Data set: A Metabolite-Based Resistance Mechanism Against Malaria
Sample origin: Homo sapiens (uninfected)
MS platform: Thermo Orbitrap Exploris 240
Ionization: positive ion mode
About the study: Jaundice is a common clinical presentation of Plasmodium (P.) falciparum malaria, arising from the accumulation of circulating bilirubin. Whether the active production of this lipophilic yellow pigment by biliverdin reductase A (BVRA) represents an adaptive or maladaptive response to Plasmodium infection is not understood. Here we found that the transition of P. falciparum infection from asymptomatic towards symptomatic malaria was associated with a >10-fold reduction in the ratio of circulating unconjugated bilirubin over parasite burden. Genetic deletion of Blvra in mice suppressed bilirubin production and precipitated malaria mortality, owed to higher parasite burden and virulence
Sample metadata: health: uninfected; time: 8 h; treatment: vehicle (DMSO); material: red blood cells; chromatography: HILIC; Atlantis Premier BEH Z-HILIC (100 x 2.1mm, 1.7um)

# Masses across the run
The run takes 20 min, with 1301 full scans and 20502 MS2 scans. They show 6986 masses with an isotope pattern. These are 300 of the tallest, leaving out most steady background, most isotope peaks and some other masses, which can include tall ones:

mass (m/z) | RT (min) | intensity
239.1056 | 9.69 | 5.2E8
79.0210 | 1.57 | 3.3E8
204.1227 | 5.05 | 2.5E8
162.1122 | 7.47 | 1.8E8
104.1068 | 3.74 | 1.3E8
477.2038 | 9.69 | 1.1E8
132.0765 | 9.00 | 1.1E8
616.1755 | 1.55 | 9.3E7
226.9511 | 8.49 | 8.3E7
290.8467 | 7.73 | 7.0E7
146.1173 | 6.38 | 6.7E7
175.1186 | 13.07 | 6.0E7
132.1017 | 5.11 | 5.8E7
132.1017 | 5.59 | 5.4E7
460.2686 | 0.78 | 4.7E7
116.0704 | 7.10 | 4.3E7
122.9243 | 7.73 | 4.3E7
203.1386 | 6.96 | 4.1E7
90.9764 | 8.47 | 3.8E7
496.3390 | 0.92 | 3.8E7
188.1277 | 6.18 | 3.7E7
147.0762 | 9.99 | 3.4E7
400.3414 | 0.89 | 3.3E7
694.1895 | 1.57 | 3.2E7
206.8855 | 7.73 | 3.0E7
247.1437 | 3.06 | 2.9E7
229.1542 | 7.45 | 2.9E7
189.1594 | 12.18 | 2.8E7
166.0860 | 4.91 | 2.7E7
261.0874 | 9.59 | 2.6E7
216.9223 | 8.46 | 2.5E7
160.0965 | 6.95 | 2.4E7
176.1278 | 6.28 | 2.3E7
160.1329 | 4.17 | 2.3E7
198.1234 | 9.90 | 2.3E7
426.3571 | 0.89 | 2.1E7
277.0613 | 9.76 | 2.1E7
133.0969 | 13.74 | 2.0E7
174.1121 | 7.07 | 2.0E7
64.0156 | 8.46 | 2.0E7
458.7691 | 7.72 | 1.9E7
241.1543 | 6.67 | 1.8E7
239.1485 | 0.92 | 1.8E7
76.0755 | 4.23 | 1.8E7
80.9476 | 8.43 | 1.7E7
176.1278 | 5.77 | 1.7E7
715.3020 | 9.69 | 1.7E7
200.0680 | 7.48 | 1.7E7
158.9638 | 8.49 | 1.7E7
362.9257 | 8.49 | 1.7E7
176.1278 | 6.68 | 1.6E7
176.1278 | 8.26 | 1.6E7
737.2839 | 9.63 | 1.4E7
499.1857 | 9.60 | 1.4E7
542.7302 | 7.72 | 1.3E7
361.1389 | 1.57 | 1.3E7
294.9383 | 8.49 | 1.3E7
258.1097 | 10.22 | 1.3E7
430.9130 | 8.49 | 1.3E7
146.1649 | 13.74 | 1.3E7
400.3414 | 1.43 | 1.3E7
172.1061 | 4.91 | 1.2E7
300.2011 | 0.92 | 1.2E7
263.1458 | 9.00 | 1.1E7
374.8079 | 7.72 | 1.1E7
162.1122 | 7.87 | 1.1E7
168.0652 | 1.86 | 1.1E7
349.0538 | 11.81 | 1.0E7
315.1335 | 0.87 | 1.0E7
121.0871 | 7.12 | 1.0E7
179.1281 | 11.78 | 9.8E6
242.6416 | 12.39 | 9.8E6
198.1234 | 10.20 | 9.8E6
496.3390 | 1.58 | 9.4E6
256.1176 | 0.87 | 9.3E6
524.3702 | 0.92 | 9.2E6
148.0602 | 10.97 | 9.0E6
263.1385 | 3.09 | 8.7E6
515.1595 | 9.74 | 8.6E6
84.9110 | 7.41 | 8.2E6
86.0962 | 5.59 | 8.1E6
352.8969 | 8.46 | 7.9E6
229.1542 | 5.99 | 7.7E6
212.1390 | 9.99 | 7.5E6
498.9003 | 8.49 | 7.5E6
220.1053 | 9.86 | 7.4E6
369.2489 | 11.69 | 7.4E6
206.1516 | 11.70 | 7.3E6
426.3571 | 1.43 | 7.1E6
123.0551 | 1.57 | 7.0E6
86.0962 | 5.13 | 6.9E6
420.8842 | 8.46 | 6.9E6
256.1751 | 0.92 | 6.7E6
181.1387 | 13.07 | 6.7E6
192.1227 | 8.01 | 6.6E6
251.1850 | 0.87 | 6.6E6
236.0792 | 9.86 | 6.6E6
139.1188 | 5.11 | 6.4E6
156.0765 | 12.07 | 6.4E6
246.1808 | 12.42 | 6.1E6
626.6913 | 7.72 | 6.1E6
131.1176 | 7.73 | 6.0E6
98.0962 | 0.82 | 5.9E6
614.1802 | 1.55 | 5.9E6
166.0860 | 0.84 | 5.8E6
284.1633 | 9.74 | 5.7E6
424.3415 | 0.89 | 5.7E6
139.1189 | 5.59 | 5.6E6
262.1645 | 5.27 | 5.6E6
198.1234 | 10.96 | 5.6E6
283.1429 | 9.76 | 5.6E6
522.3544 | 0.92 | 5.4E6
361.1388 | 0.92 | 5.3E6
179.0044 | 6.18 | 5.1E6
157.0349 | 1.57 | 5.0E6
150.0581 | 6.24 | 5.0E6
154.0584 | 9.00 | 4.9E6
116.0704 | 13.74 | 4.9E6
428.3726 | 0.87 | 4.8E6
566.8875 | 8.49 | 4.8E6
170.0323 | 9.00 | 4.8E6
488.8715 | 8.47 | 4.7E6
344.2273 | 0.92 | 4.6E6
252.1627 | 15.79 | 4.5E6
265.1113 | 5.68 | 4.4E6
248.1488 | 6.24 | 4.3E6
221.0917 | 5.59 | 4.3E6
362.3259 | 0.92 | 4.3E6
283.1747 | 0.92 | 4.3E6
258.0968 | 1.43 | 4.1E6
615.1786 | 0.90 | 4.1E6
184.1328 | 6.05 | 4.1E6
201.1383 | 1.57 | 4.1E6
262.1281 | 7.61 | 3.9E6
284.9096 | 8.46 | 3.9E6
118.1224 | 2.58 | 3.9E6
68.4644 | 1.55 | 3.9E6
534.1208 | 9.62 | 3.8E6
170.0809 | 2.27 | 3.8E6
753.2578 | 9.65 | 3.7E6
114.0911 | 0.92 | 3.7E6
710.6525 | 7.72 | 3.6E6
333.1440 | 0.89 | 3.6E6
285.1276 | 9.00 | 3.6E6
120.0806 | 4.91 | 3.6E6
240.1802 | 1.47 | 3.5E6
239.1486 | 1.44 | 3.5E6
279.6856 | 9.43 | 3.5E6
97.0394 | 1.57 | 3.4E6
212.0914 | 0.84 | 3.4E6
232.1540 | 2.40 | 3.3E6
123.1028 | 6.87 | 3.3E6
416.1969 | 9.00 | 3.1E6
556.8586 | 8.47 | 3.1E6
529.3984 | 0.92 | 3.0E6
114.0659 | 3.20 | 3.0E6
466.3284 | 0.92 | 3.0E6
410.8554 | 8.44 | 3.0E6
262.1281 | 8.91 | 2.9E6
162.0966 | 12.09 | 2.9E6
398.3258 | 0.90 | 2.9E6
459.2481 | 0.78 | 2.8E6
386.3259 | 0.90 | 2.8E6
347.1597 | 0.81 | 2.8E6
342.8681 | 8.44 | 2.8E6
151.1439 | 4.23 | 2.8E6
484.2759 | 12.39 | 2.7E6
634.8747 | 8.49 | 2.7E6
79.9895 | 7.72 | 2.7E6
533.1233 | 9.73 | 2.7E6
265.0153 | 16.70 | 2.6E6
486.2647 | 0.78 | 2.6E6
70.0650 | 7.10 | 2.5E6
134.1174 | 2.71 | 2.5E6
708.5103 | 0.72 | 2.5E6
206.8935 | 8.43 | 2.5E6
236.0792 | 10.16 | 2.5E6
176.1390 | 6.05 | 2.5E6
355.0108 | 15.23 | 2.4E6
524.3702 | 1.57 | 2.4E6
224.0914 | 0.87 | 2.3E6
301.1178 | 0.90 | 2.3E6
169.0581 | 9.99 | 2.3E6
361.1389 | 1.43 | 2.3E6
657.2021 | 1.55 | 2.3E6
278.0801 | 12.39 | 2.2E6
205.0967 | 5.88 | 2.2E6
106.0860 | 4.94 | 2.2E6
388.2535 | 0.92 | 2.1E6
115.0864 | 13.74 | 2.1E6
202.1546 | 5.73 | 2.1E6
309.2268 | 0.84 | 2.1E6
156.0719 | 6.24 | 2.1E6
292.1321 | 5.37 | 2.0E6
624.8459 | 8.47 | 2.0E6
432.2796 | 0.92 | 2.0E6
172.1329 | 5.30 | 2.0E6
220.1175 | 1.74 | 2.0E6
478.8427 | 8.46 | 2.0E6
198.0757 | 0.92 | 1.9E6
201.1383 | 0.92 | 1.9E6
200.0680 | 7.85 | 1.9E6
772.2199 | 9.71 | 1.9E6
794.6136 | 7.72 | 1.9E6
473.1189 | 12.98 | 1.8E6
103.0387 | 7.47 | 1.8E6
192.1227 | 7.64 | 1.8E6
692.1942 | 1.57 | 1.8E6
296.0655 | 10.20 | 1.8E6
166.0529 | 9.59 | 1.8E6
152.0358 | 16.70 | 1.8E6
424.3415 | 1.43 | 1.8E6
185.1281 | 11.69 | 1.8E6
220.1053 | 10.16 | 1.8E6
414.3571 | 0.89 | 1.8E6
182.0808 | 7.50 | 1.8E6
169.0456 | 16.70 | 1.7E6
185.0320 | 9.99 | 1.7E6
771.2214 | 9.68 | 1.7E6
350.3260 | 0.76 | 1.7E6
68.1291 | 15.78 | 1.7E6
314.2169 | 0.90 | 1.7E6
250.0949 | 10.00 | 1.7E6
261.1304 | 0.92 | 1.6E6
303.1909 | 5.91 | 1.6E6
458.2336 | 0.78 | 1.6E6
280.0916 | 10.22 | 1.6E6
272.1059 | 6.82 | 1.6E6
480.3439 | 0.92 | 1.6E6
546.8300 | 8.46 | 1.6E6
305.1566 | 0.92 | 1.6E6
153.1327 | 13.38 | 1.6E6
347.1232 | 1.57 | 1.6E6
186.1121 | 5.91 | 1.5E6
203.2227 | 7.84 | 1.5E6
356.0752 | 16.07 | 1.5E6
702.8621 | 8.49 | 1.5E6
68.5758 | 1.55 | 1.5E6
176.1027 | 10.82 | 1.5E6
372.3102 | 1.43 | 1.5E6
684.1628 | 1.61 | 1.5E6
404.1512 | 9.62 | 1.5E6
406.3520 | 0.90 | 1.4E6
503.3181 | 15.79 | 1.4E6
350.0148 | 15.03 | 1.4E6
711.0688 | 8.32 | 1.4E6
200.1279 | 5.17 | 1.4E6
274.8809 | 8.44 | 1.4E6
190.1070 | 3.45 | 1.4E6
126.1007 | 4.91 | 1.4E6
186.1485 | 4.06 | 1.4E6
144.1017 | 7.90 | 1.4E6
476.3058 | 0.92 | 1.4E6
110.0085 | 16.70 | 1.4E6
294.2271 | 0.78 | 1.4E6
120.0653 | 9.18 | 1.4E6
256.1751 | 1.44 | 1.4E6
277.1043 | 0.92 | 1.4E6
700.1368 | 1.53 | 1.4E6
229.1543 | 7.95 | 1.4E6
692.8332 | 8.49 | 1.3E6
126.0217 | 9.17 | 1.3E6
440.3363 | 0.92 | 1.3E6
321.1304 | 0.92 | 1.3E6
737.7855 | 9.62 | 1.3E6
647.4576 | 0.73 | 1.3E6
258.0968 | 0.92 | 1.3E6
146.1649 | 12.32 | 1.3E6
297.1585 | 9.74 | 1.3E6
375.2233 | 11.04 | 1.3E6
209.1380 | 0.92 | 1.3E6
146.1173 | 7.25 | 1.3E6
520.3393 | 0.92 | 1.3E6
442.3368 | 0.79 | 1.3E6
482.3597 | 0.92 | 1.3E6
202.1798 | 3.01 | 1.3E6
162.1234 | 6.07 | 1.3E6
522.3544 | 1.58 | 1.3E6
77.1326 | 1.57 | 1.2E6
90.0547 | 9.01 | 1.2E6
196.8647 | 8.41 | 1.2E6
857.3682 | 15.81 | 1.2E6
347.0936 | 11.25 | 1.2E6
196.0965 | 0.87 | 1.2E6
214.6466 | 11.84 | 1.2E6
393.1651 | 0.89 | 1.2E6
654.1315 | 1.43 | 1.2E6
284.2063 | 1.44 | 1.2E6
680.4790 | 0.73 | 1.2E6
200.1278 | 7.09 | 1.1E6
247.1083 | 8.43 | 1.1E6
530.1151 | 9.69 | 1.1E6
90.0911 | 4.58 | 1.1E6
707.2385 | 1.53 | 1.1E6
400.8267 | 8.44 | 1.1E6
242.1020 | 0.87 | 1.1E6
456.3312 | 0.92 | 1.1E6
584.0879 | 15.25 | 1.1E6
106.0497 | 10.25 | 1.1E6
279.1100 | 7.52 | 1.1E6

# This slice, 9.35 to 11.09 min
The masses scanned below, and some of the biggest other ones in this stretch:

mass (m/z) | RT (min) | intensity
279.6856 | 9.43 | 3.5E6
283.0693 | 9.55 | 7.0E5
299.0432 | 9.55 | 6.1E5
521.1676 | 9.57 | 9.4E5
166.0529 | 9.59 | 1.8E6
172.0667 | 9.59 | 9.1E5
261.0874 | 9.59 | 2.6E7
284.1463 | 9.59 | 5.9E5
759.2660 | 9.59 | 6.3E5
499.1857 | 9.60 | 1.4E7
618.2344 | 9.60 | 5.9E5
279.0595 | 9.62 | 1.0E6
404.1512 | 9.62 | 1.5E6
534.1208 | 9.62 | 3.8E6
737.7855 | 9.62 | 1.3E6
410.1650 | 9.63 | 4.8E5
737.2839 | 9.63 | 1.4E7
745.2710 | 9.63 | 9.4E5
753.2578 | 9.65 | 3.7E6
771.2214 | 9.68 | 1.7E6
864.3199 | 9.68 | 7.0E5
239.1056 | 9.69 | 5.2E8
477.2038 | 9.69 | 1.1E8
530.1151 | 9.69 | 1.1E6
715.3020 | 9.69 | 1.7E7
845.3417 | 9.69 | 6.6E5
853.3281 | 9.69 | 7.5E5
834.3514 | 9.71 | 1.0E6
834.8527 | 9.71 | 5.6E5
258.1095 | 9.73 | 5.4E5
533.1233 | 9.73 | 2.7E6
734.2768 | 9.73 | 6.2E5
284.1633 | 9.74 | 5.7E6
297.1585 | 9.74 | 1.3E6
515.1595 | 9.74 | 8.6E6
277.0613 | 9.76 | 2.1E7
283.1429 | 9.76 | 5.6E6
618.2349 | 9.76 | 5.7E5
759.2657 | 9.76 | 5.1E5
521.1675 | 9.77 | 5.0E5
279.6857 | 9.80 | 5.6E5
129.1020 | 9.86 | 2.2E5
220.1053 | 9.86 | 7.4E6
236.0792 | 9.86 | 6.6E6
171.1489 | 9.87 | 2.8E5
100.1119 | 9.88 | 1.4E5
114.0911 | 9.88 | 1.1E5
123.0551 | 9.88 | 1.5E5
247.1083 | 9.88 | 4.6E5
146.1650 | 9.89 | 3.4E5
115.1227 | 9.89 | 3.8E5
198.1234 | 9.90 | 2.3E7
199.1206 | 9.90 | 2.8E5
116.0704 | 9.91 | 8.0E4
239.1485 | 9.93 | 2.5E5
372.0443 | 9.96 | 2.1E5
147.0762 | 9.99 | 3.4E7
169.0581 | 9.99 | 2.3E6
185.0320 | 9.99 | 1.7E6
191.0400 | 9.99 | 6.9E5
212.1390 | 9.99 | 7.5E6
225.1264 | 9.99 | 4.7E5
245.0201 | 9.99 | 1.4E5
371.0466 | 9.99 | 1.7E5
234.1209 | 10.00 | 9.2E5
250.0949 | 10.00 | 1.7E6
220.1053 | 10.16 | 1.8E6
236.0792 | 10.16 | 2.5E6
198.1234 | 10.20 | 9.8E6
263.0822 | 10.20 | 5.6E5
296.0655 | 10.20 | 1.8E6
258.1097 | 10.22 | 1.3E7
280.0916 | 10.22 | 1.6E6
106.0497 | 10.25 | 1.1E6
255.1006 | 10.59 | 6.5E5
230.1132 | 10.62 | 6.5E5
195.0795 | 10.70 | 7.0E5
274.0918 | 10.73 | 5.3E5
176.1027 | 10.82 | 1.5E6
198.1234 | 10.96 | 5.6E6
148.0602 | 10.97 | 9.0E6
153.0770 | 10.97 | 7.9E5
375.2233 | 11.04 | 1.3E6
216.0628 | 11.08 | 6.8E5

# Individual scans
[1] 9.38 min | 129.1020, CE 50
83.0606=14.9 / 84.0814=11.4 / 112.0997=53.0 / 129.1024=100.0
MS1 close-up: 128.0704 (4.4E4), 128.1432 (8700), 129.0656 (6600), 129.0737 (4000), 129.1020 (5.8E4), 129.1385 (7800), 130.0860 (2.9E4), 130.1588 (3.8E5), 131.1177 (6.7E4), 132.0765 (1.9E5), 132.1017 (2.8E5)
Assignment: Ion formula C6H13N2O+; adduct and structure open. Confidence 1.00.
Ranked candidates for C6H12N2O [M+H]+:
CCC1=NCCCN1O: 0.07
1-ethyl-3-hydroxy-2-methyl-2H-imidazole, CCN1C=CN(O)C1C: 0.06
1-oxido-4-aza-1-azoniabicyclo[2.2.2]octane, [O-][N+]12CCN(CC1)CC2: 0.05
CCN1CCCC1=NO (in silico): 0.05
not listed: 0.77
Fragment ions:
83.0606 = C4H7N2+ (C2H6O lost)
84.0814 = C5H10N+ (CH3NO lost)
129.1024 = C6H13N2O+ (precursor)

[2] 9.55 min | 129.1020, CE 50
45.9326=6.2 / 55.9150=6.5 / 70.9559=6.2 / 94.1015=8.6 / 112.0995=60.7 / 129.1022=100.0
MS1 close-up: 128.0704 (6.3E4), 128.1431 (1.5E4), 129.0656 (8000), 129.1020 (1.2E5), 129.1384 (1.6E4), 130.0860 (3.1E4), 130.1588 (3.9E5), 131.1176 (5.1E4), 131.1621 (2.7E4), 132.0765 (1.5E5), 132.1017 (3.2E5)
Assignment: Ion formula C6H13N2O+; adduct and structure open. Confidence 0.97.

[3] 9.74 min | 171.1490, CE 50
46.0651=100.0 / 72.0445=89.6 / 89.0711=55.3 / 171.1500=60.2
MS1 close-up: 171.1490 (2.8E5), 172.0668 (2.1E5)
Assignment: [M+H]+ of C9H18N2O: 3-Cyclohexyl-1,1-dimethylurea, CN(C)C(=O)NC1CCCCC1. Confidence 0.90. Class: Organic carbonic acids and derivatives.
Ranked candidates for C9H18N2O [M+H]+:
3-Cyclohexyl-1,1-dimethylurea, CN(C)C(=O)NC1CCCCC1: 0.90
not listed: 0.10
Fragment ions:
46.0651 = C2H8N+
72.0445 = C3H6NO+ (C6H13N lost)
89.0711 = C3H9N2O+ (C6H10 lost)
171.1500 = C9H19N2O+ (precursor)

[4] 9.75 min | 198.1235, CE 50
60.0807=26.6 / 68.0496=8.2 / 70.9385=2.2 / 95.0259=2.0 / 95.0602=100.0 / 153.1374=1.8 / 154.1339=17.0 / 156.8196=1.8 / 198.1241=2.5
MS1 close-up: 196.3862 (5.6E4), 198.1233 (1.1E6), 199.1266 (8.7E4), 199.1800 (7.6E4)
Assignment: [M+H]+ of C9H15N3O2, probably Hercynine, C[N+](C)(C)C(Cc1cnc[nH]1)C(=O)[O-]. Confidence 0.71. Class: Carboxylic acids and derivatives.
Ranked candidates for C9H15N3O2 [M+H]+:
Hercynine, C[N+](C)(C)C(Cc1cnc[nH]1)C(=O)[O-]: 0.71
not listed: 0.29
Fragment ions:
60.0807 = C3H10N+ protonated trimethylamine
68.0496 = C4H6N+
95.0602 = C5H7N2+
154.1339 = C8H16N3+ (CO2 lost)
198.1241 = C9H16N3O2+ (precursor)

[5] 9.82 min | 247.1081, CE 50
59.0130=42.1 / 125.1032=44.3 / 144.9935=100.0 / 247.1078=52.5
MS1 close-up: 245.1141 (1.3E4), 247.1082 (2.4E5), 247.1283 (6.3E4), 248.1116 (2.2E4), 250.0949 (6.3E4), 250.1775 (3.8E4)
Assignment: Ion formula C8H20N2NaO3S+; adduct and structure open. Confidence 0.98. Class: Organic sulfonic acids and derivatives. Another ion of the same compound would help confirm this.
Fragment ions:
59.0130 = C2H3O2+
144.9935 = C3H6NaO3S+
247.1078 = C8H20N2NaO3S+ (precursor)

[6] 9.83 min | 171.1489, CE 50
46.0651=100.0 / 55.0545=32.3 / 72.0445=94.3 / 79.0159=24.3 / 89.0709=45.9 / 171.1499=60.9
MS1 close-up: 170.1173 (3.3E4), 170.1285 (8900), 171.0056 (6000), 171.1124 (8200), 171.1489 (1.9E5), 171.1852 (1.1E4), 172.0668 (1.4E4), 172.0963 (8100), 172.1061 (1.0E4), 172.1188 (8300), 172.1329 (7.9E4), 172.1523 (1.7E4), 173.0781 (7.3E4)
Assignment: Ion C9H19N2O+, likely [M+H]+ of C9H18N2O; structure open. Confidence 0.99.
Ranked candidates for C9H18N2O [M+H]+:
3-Cyclohexyl-1,1-dimethylurea, CN(C)C(=O)NC1CCCCC1: 0.31
not listed: 0.69
Fragment ions:
46.0651 = C2H8N+
55.0545 = C4H7+
72.0445 = C3H6NO+ (C6H13N lost)
89.0709 = C3H9N2O+ (C6H10 lost)
171.1499 = C9H19N2O+ (precursor)

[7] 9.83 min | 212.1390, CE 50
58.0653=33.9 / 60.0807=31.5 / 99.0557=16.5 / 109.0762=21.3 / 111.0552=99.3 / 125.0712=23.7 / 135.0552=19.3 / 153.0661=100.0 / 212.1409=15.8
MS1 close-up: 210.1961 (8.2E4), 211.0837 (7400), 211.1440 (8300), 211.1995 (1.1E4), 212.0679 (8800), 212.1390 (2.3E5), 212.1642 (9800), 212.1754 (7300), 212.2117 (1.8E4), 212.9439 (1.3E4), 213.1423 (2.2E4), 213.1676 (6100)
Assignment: Ion formula C10H18N3O2+; adduct and structure open. Confidence 1.00.
Fragment ions:
58.0653 = C3H8N+
60.0807 = C3H10N+
99.0557 = C4H7N2O+
109.0762 = C6H9N2+
111.0552 = C5H7N2O+
125.0712 = C6H9N2O+ (C4H9NO lost)
135.0552 = C7H7N2O+
153.0661 = C7H9N2O2+ (C3H9N lost)
212.1409 = C10H18N3O2+ (precursor)

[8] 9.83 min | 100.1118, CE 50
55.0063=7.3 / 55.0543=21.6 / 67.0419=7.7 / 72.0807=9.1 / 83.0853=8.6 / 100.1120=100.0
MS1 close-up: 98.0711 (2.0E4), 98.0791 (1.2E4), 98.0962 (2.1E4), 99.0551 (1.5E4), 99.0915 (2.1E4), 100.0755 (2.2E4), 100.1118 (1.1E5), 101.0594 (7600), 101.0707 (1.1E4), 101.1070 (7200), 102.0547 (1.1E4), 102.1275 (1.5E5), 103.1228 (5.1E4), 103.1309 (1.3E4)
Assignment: Ion C6H14N+, likely [M+H]+ of C6H13N; structure open. Confidence 0.95.
Ranked candidates for C6H13N [M+H]+:
Cyclohexylamine, NC1CCCCC1: 0.21
Hexamethyleneimine, C1CCCNCC1: 0.06
1,2-dimethylcyclobutan-1-amine, CC1CCC1(C)N: 0.06
not listed: 0.67
Fragment ions:
55.0543 = C4H7+ (C2H7N lost)
72.0807 = C4H10N+ (C2H4 lost)
83.0853 = C6H11+ (NH3 lost)
100.1120 = C6H14N+ (precursor)

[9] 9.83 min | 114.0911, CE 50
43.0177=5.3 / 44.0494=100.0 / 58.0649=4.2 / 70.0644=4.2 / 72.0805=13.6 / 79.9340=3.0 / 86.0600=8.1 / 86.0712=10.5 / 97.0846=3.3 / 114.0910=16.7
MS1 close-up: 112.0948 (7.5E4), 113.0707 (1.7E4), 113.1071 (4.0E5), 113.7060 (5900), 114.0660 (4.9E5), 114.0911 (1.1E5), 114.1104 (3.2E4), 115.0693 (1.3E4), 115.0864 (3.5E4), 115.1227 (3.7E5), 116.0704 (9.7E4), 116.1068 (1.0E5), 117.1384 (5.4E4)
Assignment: Ion formula C6H12NO+; adduct and structure open. Confidence 0.97.
Fragment ions:
43.0177 = C2H3O+ (C4H9N lost)
44.0494 = C2H6N+ (C4H6O lost)
58.0649 = C3H8N+ (C3H4O lost)
70.0644 = C4H8N+ (C2H4O lost)
72.0805 = C4H10N+ (C2H2O lost)
86.0600 = C4H8NO+ (C2H4 lost)
114.0910 = C6H12NO+ (precursor)

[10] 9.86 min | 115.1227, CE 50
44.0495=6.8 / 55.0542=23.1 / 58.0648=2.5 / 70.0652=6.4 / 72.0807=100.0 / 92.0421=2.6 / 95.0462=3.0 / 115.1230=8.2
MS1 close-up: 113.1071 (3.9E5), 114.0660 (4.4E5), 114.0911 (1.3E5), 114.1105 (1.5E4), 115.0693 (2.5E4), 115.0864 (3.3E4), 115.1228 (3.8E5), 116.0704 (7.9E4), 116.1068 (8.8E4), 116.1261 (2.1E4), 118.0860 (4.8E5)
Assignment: Ion C6H15N2+, likely [M+H]+ of C6H14N2; structure open. Confidence 0.74.
Ranked candidates for C6H14N2 [M+H]+:
2,4,5-trimethylimidazolidine, CC1NC(C)C(C)N1: 0.05
2-methyl-1,3-diazepane, CC1NCCCCN1: 0.04
N'-ethenylbutane-1,4-diamine, C=CNCCCCN: 0.04
2-(aziridin-1-yl)-2-methylpropan-1-amine, CC(C)(CN)N1CC1: 0.03
not listed: 0.84
Fragment ions:
44.0495 = C2H6N+ (C4H9N lost)
55.0542 = C4H7+ (C2H8N2 lost)
70.0652 = C4H8N+ (C2H7N lost)
72.0807 = C4H10N+ (C2H5N lost)
115.1230 = C6H15N2+ (precursor)

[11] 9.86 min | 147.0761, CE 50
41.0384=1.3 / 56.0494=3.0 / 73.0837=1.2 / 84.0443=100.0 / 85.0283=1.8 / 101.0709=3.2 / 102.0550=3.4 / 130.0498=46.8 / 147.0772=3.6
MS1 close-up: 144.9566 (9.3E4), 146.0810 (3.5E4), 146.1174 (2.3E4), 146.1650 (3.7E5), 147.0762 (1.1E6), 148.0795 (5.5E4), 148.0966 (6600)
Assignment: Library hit: Glutamine; C5H10N2O3; [M+H]+; C(CC(=N)O)C(N)C(=O)O.
Fragment ions:
56.0494 = C3H6N+ (C2H5NO3 lost)
84.0443 = C4H6NO+ (CH5NO2 lost)
85.0283 = C4H5O2+ (CH6N2O lost)
101.0709 = C4H9N2O+ (CH2O2 lost)
102.0550 = C4H8NO2+ (CH3NO lost)
130.0498 = C5H8NO3+ (NH3 lost)
147.0772 = C5H11N2O3+ (precursor)

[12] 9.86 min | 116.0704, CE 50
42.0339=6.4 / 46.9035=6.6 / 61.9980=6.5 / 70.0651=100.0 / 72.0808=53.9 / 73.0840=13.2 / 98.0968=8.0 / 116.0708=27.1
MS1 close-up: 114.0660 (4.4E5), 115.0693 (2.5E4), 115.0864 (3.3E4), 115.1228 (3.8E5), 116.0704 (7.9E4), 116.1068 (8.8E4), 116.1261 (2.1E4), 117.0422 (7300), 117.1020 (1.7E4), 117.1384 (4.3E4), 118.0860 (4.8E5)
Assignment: [M+H]+ of C5H9NO2: Proline, O=C(O)C1CCCN1. Confidence 0.93. Class: Carboxylic acids and derivatives.
Ranked candidates for C5H9NO2 [M+H]+:
Proline, O=C(O)C1CCCN1: 0.93
not listed: 0.07
Fragment ions:
42.0339 = C2H4N+ (C3H6O2 lost)
70.0651 = C4H8N+ pyrrolinium (proline/pyrrolidine immonium)
72.0808 = C4H10N+ (CO2 lost)
116.0708 = C5H10NO2+ (precursor)

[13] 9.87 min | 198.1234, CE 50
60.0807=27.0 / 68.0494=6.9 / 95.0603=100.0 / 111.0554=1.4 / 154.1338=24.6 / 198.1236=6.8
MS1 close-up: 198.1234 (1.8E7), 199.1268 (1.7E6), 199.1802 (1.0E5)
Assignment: Ion formula C9H16N3O2+; adduct and structure open. Confidence 1.00. Class: Carboxylic acids and derivatives.
Fragment ions:
60.0807 = C3H10N+
68.0494 = C4H6N+
95.0603 = C5H7N2+
154.1338 = C8H16N3+ (CO2 lost)
198.1236 = C9H16N3O2+ (precursor)

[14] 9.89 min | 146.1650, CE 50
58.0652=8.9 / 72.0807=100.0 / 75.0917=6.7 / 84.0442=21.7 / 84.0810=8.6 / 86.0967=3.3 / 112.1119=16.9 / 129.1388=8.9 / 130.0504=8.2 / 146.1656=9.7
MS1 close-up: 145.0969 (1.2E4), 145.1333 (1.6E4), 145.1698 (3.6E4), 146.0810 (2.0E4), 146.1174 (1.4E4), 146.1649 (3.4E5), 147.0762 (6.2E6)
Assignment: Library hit: spermidine; C7H19N3; [M+H]+; NCCCCNCCCN. (Organic nitrogen compounds > Organonitrogen compounds).
Fragment ions:
58.0652 = C3H8N+ (C4H12N2 lost)
72.0807 = C4H10N+ (piece *CCCCN)
75.0917 = C3H11N2+ (C4H9N lost)
129.1388 = C7H17N2+ (NH3 lost)
146.1656 = C7H20N3+ (precursor)

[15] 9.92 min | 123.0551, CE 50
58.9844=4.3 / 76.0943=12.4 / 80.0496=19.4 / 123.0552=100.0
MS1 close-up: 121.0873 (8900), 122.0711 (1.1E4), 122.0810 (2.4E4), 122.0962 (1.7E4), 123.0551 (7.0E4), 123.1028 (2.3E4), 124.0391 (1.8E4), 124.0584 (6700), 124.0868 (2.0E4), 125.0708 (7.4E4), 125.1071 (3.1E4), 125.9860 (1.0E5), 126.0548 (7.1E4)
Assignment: Ion C6H7N2O+, likely [M+H]+ of C6H6N2O; structure open. Confidence 0.83.
Ranked candidates for C6H6N2O [M+H]+:
Nicotinamide, NC(=O)c1cccnc1: 0.43
4H-pyrrolo[1,2-e][1,2,5]oxadiazine, C1=NOc2cccn2C1: 0.15
Isonicotinamide, NC(=O)c1ccncc1: 0.10
not listed: 0.32
Fragment ions:
80.0496 = C5H6N+ (HNCO lost)
123.0552 = C6H7N2O+ (precursor)

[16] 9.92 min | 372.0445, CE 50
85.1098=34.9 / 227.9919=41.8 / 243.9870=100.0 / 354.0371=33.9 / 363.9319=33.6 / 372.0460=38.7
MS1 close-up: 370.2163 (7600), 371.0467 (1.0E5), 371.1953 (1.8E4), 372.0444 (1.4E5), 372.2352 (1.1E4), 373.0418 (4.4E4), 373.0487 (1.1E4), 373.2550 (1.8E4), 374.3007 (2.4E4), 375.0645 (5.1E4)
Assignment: Reads as inorganic or metal-containing ion. A better scan would help confirm this. Confidence 0.78.

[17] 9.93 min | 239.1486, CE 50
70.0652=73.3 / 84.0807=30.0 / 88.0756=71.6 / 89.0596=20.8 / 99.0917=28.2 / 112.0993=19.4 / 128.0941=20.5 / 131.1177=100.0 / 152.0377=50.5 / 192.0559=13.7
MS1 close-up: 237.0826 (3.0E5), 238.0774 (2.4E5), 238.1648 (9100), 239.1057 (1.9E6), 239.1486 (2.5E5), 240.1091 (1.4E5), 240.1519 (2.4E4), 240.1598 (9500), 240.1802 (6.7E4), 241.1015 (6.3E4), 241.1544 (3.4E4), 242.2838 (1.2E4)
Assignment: Unknown. The spectrum may be mixed.

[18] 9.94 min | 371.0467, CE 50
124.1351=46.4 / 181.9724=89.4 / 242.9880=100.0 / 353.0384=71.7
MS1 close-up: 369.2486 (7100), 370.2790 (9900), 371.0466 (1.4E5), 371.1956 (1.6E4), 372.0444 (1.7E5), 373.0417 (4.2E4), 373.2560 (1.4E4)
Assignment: Reads as inorganic or metal-containing ion. A better scan would help confirm this. Confidence 0.78.

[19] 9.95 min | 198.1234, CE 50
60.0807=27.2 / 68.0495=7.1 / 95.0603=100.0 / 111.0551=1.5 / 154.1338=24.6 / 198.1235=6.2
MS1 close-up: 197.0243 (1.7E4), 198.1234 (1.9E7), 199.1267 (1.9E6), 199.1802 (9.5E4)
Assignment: Ion formula C9H16N3O2+; adduct and structure open. Confidence 1.00. Class: Carboxylic acids and derivatives.
Fragment ions:
60.0807 = C3H10N+
68.0495 = C4H6N+
95.0603 = C5H7N2+
154.1338 = C8H16N3+ (CO2 lost)
198.1235 = C9H16N3O2+ (precursor)

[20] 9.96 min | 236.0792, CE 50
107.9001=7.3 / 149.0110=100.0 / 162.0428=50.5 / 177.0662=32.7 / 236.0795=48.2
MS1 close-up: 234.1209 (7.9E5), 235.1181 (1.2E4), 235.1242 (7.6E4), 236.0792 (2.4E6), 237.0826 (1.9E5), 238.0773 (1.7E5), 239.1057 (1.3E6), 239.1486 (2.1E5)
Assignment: This mass peaks at the same time as that of scan 4, and together they fit one molecule, C9H15N3O2, as [M+H]+ there and [M+K]+ here. [M+K]+ of C9H15N3O2; best candidate, uncertain: Hercynine, C[N+](C)(C)C(Cc1cnc[nH]1)C(=O)[O-]. Confidence 0.65. Class: Carboxylic acids and derivatives. Another ion of the same compound would help confirm this.
Fragment ions:
149.0110 = C5H6KN2O+ (C4H9NO lost)
162.0428 = C6H9KN3+ (C3H6O2 lost)
236.0795 = C9H15KN3O2+ (precursor)

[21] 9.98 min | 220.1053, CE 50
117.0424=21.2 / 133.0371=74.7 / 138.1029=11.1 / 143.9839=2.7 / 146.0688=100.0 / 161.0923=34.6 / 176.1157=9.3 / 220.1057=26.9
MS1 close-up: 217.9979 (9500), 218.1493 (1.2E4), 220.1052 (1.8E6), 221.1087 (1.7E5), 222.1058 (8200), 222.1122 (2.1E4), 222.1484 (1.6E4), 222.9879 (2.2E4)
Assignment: This mass peaks at the same time as that of scan 4, and together they fit one molecule, C9H15N3O2, as [M+H]+ there and [M+Na]+ here. [M+Na]+ of C9H15N3O2; best candidate, uncertain: Hercynine, C[N+](C)(C)C(Cc1cnc[nH]1)C(=O)[O-]. Confidence 0.58.
Ranked candidates for C9H15N3O2 [M+Na]+:
Hercynine, C[N+](C)(C)C(Cc1cnc[nH]1)C(=O)[O-]: 0.58
not listed: 0.42
Fragment ions:
117.0424 = C5H6N2Na+
133.0371 = C5H6N2NaO+ (C4H9NO lost)
138.1029 = C7H12N3+ (C2H3NaO2 lost)
146.0688 = C6H9N3Na+ (C3H6O2 lost)
176.1157 = C8H15N3Na+ (CO2 lost)
220.1057 = C9H15N3NaO2+ (precursor)

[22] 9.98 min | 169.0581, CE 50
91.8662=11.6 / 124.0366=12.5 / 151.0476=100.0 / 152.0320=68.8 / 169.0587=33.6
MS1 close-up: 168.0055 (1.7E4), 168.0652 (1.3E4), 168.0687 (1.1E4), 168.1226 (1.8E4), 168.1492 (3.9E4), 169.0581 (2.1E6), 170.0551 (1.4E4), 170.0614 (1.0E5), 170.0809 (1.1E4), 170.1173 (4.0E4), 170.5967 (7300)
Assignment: Elutes with scan 11, and together they fit one molecule, C5H10N2O3, as [M+H]+ there and [M+Na]+ here. [M+Na]+ of C5H10N2O3: Glutamine, NC(=O)CCC(N)C(=O)O. Confidence 0.94. Class: Carboxylic acids and derivatives.
Ranked candidates for C5H10N2O3 [M+Na]+:
Glutamine, NC(=O)CCC(N)C(=O)O: 0.94
not listed: 0.06
Fragment ions:
124.0366 = C4H7NNaO2+ (CH3NO lost)
151.0476 = C5H8N2NaO2+ (H2O lost)
152.0320 = C5H7NNaO3+ (NH3 lost)
169.0587 = C5H10N2NaO3+ (precursor)

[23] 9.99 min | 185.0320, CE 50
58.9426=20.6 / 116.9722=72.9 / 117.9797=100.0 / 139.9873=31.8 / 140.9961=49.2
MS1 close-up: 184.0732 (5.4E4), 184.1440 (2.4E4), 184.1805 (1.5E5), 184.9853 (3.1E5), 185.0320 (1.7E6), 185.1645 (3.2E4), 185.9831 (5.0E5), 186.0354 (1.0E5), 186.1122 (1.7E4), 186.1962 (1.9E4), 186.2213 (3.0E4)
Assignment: Comes out with scan 11, and the two masses fit one molecule, C5H10N2O3, as [M+H]+ there and [M+K]+ here. So this ion is probably C5H10KN2O3+.

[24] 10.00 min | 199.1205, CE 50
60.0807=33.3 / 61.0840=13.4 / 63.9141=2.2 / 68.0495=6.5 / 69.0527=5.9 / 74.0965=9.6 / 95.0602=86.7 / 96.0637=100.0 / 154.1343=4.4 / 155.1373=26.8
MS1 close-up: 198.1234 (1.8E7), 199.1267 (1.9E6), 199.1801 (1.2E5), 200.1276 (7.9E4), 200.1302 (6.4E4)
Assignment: Unknown. The spectrum may be mixed.

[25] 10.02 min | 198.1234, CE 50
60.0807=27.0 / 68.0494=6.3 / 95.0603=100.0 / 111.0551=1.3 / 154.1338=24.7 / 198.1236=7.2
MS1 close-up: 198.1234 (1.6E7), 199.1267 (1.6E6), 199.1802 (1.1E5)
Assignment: [M+H]+ of C9H15N3O2, probably Hercynine, C[N+](C)(C)C(Cc1cnc[nH]1)C(=O)[O-]. Confidence 0.71. Class: Carboxylic acids and derivatives.
Ranked candidates for C9H15N3O2 [M+H]+:
Hercynine, C[N+](C)(C)C(Cc1cnc[nH]1)C(=O)[O-]: 0.71
not listed: 0.29
Fragment ions:
60.0807 = C3H10N+ protonated trimethylamine
68.0494 = C4H6N+
95.0603 = C5H7N2+
154.1338 = C8H16N3+ (CO2 lost)
198.1236 = C9H16N3O2+ (precursor)

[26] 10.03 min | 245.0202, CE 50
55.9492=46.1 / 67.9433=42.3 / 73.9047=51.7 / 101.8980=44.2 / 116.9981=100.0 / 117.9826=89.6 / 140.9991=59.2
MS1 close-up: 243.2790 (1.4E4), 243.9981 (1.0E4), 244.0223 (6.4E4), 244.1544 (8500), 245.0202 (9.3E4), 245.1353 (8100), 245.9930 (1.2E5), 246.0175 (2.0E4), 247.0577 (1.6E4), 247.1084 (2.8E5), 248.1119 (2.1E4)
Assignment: Reads as inorganic or metal-containing ion. Confidence 0.65.

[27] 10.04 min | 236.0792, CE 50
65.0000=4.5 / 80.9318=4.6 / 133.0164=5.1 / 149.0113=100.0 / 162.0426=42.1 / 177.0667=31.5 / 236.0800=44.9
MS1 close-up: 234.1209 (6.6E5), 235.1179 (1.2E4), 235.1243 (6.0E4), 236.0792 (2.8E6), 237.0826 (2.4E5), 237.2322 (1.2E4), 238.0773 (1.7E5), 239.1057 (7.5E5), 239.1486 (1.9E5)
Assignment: This mass peaks at the same time as that of scan 4, and together they fit one molecule, C9H15N3O2, as [M+H]+ there and [M+K]+ here. [M+K]+ of C9H15N3O2; best candidate, uncertain: Hercynine, C[N+](C)(C)C(Cc1cnc[nH]1)C(=O)[O-]. Another ion of the same compound would help confirm this. Confidence 0.65.
Fragment ions:
133.0164 = C5H6KN2+
149.0113 = C5H6KN2O+ (C4H9NO lost)
162.0426 = C6H9KN3+ (C3H6O2 lost)
236.0800 = C9H15KN3O2+ (precursor)

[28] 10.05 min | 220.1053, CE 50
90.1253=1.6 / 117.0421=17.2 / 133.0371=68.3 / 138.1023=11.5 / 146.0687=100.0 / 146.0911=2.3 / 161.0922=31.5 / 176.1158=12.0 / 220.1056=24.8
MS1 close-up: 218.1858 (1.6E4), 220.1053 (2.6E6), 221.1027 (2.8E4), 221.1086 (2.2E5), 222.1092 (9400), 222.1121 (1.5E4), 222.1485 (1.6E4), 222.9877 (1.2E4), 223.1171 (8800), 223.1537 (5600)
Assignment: This mass peaks at the same time as that of scan 4, and the two masses fit one molecule, C9H15N3O2, as [M+H]+ there and [M+Na]+ here. [M+Na]+ of C9H15N3O2; best candidate, uncertain: Hercynine, C[N+](C)(C)C(Cc1cnc[nH]1)C(=O)[O-]. Confidence 0.58.
Ranked candidates for C9H15N3O2 [M+Na]+:
Hercynine, C[N+](C)(C)C(Cc1cnc[nH]1)C(=O)[O-]: 0.58
not listed: 0.42
Fragment ions:
117.0421 = C5H6N2Na+
133.0371 = C5H6N2NaO+ (C4H9NO lost)
138.1023 = C7H12N3+ (C2H3NaO2 lost)
146.0687 = C6H9N3Na+ (C3H6O2 lost)
176.1158 = C8H15N3Na+ (CO2 lost)
220.1056 = C9H15N3NaO2+ (precursor)

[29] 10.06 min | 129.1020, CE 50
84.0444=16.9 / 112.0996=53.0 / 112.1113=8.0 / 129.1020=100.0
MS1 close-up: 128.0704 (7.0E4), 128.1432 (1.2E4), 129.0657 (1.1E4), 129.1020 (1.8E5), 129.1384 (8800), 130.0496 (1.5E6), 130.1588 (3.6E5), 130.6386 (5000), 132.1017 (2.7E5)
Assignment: Ion C6H13N2O+, likely [M+H]+ of C6H12N2O; structure open. Confidence 0.75.
Fragment ions:
84.0444 = C4H6NO+ (C2H7N lost)
129.1020 = C6H13N2O+ (precursor)

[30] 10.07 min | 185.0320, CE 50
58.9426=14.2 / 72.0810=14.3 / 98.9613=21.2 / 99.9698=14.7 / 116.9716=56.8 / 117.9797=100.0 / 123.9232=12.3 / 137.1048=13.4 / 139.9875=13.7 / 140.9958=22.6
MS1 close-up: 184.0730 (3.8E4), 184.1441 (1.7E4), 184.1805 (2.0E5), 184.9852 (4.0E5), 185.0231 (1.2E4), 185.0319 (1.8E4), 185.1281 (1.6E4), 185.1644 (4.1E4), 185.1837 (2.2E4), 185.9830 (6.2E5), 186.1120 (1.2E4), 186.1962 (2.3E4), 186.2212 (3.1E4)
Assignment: This mass peaks at the same time as that of scan 11, and the two masses fit one molecule, C5H10N2O3, as [M+H]+ there and [M+K]+ here. That would make the ion C5H10KN2O3+.

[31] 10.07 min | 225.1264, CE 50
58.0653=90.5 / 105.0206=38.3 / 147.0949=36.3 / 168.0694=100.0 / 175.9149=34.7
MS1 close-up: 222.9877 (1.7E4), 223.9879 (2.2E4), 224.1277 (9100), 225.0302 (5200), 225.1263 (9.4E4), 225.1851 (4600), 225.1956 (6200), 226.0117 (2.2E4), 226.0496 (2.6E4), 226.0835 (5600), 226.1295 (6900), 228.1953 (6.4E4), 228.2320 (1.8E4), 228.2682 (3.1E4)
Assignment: Ion C8H21N2O3S+, likely [M+H]+ of C8H20N2O3S; structure open. Confidence 0.74.
Fragment ions:
58.0653 = C3H8N+
147.0949 = C6H15N2S+ (C2H6O3 lost)
168.0694 = C5H14NO3S+ (C3H7N lost)

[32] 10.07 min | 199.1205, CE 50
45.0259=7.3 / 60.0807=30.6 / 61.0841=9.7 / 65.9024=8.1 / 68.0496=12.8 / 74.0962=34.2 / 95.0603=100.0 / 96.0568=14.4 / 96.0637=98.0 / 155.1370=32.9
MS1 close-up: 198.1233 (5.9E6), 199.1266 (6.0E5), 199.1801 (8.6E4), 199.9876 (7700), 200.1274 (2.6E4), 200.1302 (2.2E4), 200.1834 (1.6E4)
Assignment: Unknown. The spectrum may be mixed.

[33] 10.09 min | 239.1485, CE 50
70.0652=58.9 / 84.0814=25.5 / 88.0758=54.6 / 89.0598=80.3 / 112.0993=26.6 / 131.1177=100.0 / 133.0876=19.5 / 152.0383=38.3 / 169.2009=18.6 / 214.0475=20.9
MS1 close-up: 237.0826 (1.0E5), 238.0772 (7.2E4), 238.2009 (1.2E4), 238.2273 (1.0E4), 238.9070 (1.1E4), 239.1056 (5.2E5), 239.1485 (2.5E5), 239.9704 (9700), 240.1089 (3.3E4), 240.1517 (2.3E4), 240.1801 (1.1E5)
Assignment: Not annotated. The spectrum may be mixed.

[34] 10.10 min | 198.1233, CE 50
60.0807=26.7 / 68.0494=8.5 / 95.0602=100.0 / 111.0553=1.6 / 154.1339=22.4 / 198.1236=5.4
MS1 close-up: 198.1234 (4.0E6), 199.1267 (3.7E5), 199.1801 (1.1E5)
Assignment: [M+H]+ of C9H15N3O2, probably Hercynine, C[N+](C)(C)C(Cc1cnc[nH]1)C(=O)[O-]. Confidence 0.71.
Ranked candidates for C9H15N3O2 [M+H]+:
Hercynine, C[N+](C)(C)C(Cc1cnc[nH]1)C(=O)[O-]: 0.71
not listed: 0.29
Fragment ions:
60.0807 = C3H10N+ protonated trimethylamine
68.0494 = C4H6N+
95.0602 = C5H7N2+
154.1339 = C8H16N3+ (CO2 lost)
198.1236 = C9H16N3O2+ (precursor)

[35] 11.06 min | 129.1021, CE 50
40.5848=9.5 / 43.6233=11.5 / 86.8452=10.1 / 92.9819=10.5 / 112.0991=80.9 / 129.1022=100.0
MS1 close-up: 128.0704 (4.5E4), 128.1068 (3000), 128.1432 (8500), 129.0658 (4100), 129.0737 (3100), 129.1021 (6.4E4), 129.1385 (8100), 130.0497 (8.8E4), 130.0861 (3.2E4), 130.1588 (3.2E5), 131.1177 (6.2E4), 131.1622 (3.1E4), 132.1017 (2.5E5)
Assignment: Ion formula C6H13N2O+; adduct and structure open. A better scan would help confirm this. Confidence 0.97.
Ranked candidates for C6H12N2O [M+H]+:
1-oxido-4-aza-1-azoniabicyclo[2.2.2]octane, [O-][N+]12CCN(CC1)CC2: 0.32
not listed: 0.68

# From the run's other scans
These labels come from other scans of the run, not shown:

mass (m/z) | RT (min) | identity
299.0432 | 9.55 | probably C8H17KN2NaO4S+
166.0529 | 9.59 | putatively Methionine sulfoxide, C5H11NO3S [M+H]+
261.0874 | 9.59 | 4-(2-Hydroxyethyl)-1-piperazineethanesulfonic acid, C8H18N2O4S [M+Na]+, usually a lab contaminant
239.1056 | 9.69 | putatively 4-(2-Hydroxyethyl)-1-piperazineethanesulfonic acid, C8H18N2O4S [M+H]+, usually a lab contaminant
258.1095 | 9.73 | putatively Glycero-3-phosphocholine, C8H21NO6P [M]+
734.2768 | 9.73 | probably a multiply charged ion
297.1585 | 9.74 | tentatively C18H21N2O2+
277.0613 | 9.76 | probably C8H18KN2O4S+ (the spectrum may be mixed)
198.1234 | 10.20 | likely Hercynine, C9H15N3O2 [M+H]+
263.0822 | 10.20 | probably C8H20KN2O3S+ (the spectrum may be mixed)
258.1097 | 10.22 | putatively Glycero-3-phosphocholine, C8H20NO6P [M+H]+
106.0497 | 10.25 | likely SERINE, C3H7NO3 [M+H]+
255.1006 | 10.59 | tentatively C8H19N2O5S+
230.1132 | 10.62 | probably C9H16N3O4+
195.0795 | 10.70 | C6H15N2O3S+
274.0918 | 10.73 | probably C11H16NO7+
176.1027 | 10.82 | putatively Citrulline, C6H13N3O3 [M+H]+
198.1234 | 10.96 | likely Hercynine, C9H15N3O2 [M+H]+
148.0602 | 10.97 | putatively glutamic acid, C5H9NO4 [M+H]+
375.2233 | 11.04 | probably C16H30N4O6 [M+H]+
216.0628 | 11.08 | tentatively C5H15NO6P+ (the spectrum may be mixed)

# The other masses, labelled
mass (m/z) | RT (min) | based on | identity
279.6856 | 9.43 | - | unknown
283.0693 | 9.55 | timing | probably [M+2Na-H]+ of the molecule that gives 261.0874 (C8H18N2O4S), usually a lab contaminant
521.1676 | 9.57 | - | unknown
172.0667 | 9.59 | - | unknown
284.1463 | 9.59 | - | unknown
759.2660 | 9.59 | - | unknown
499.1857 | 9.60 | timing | probably [2M+Na]+ of the molecule that gives 261.0874 (C8H18N2O4S), usually a lab contaminant
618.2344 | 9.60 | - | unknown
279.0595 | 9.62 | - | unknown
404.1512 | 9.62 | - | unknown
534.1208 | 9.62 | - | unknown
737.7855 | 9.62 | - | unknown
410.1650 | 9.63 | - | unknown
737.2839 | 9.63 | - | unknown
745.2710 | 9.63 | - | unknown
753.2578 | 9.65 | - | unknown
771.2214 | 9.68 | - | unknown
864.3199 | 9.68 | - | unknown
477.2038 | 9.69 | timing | probably [2M+H]+ of the molecule that gives 239.1056 (C8H18N2O4S), usually a lab contaminant
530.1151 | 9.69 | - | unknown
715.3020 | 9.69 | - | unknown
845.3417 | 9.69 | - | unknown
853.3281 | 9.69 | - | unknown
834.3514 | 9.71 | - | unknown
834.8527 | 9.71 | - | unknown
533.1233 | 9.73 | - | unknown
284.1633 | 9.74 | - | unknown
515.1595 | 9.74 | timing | probably [2M+K]+ of the molecule that gives 239.1056 (C8H18N2O4S), usually a lab contaminant
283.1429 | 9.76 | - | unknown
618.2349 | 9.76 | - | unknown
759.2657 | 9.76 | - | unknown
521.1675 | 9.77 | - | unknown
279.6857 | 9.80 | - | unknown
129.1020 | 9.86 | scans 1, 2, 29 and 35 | probably C6H12N2O [M+H]+
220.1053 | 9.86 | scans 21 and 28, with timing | probably [M+Na]+ of the molecule that gives 198.1234 (likely Hercynine)
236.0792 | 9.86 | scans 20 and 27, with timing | probably [M+K]+ of the molecule that gives 198.1234 (likely Hercynine)
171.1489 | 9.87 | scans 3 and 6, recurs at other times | 3-Cyclohexyl-1,1-dimethylurea, C9H18N2O [M+H]+ (perhaps background, or a peak's tail)
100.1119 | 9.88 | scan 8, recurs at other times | probably C6H13N [M+H]+ (perhaps background, or a peak's tail)
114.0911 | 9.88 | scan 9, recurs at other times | C6H12NO+ (perhaps background, or a peak's tail)
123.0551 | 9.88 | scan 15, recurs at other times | probably C6H6N2O [M+H]+ (perhaps background, or a peak's tail)
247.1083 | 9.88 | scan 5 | probably C8H20N2NaO3S+
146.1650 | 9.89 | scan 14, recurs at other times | putatively spermidine, C7H19N3 [M+H]+ (perhaps background, or a peak's tail)
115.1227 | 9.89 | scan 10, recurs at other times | probably C6H14N2 [M+H]+ (perhaps background, or a peak's tail)
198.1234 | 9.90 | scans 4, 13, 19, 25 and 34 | likely Hercynine, C9H15N3O2 [M+H]+
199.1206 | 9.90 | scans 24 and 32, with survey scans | probably an isotope peak of 198.1234
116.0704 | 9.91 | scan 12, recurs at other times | Proline, C5H9NO2 [M+H]+ (perhaps background, or a peak's tail)
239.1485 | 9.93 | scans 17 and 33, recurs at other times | unknown (perhaps background, or a peak's tail)
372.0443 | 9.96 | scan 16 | probably an inorganic or metal-containing ion
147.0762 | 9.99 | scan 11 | putatively Glutamine, C5H10N2O3 [M+H]+
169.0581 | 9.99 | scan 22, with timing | probably [M+Na]+ of the molecule that gives 147.0762 (putatively Glutamine)
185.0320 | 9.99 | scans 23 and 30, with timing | probably [M+K]+ of the molecule that gives 147.0762 (putatively Glutamine)
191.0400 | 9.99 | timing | probably [M+2Na-H]+ of the molecule that gives 147.0762 (putatively Glutamine)
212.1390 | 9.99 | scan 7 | C10H18N3O2+, which with 234.1209 and 250.0949 fits [M+H]+ of C10H17N3O2
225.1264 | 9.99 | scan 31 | probably C8H20N2O3S [M+H]+
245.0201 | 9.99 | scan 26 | probably an inorganic or metal-containing ion
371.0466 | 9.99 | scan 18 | probably an inorganic or metal-containing ion
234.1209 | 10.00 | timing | probably [M+Na]+ of the molecule that gives 212.1390 (C10H17N3O2)
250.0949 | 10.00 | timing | probably [M+K]+ of the molecule that gives 212.1390 (C10H17N3O2)
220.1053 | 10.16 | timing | probably [M+Na]+ of the molecule that gives 198.1234 (likely Hercynine)
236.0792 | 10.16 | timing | probably [M+K]+ of the molecule that gives 198.1234 (likely Hercynine)
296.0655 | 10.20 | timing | probably [M+K]+ of the molecule that gives 258.1097 (putatively Glycero-3-phosphocholine)
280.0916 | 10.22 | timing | probably [M+Na]+ of the molecule that gives 258.1097 (putatively Glycero-3-phosphocholine)
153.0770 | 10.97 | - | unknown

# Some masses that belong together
- At 9.59 min, 3 masses probably come from one molecule, 4-(2-Hydroxyethyl)-1-piperazineethanesulfonic acid (C8H18N2O4S), usually a lab contaminant: 261.0874 [M+Na]+, 283.0693 [M+2Na-H]+ and 499.1857 [2M+Na]+.
- At 9.69 min, 3 masses probably come from one molecule, putatively 4-(2-Hydroxyethyl)-1-piperazineethanesulfonic acid (C8H18N2O4S), usually a lab contaminant: 239.1056 [M+H]+, 477.2038 [2M+H]+ and 515.1595 [2M+K]+.
- At 9.90 min, 3 masses probably come from one molecule, likely Hercynine (C9H15N3O2): 198.1234 [M+H]+, 220.1053 [M+Na]+ and 236.0792 [M+K]+.
- At 9.99 min, 4 masses probably come from one molecule, putatively Glutamine (C5H10N2O3): 147.0762 [M+H]+, 169.0581 [M+Na]+, 185.0320 [M+K]+ and 191.0400 [M+2Na-H]+.
- At 9.99 min, 3 masses probably come from one molecule, C10H17N3O2: 212.1390 [M+H]+, 234.1209 [M+Na]+ and 250.0949 [M+K]+.
- At 10.20 min, 3 masses probably come from one molecule, likely Hercynine (C9H15N3O2): 198.1234 [M+H]+, 220.1053 [M+Na]+ and 236.0792 [M+K]+.
- At 10.22 min, 3 masses probably come from one molecule, putatively Glycero-3-phosphocholine (C8H20NO6P): 258.1097 [M+H]+, 280.0916 [M+Na]+ and 296.0655 [M+K]+.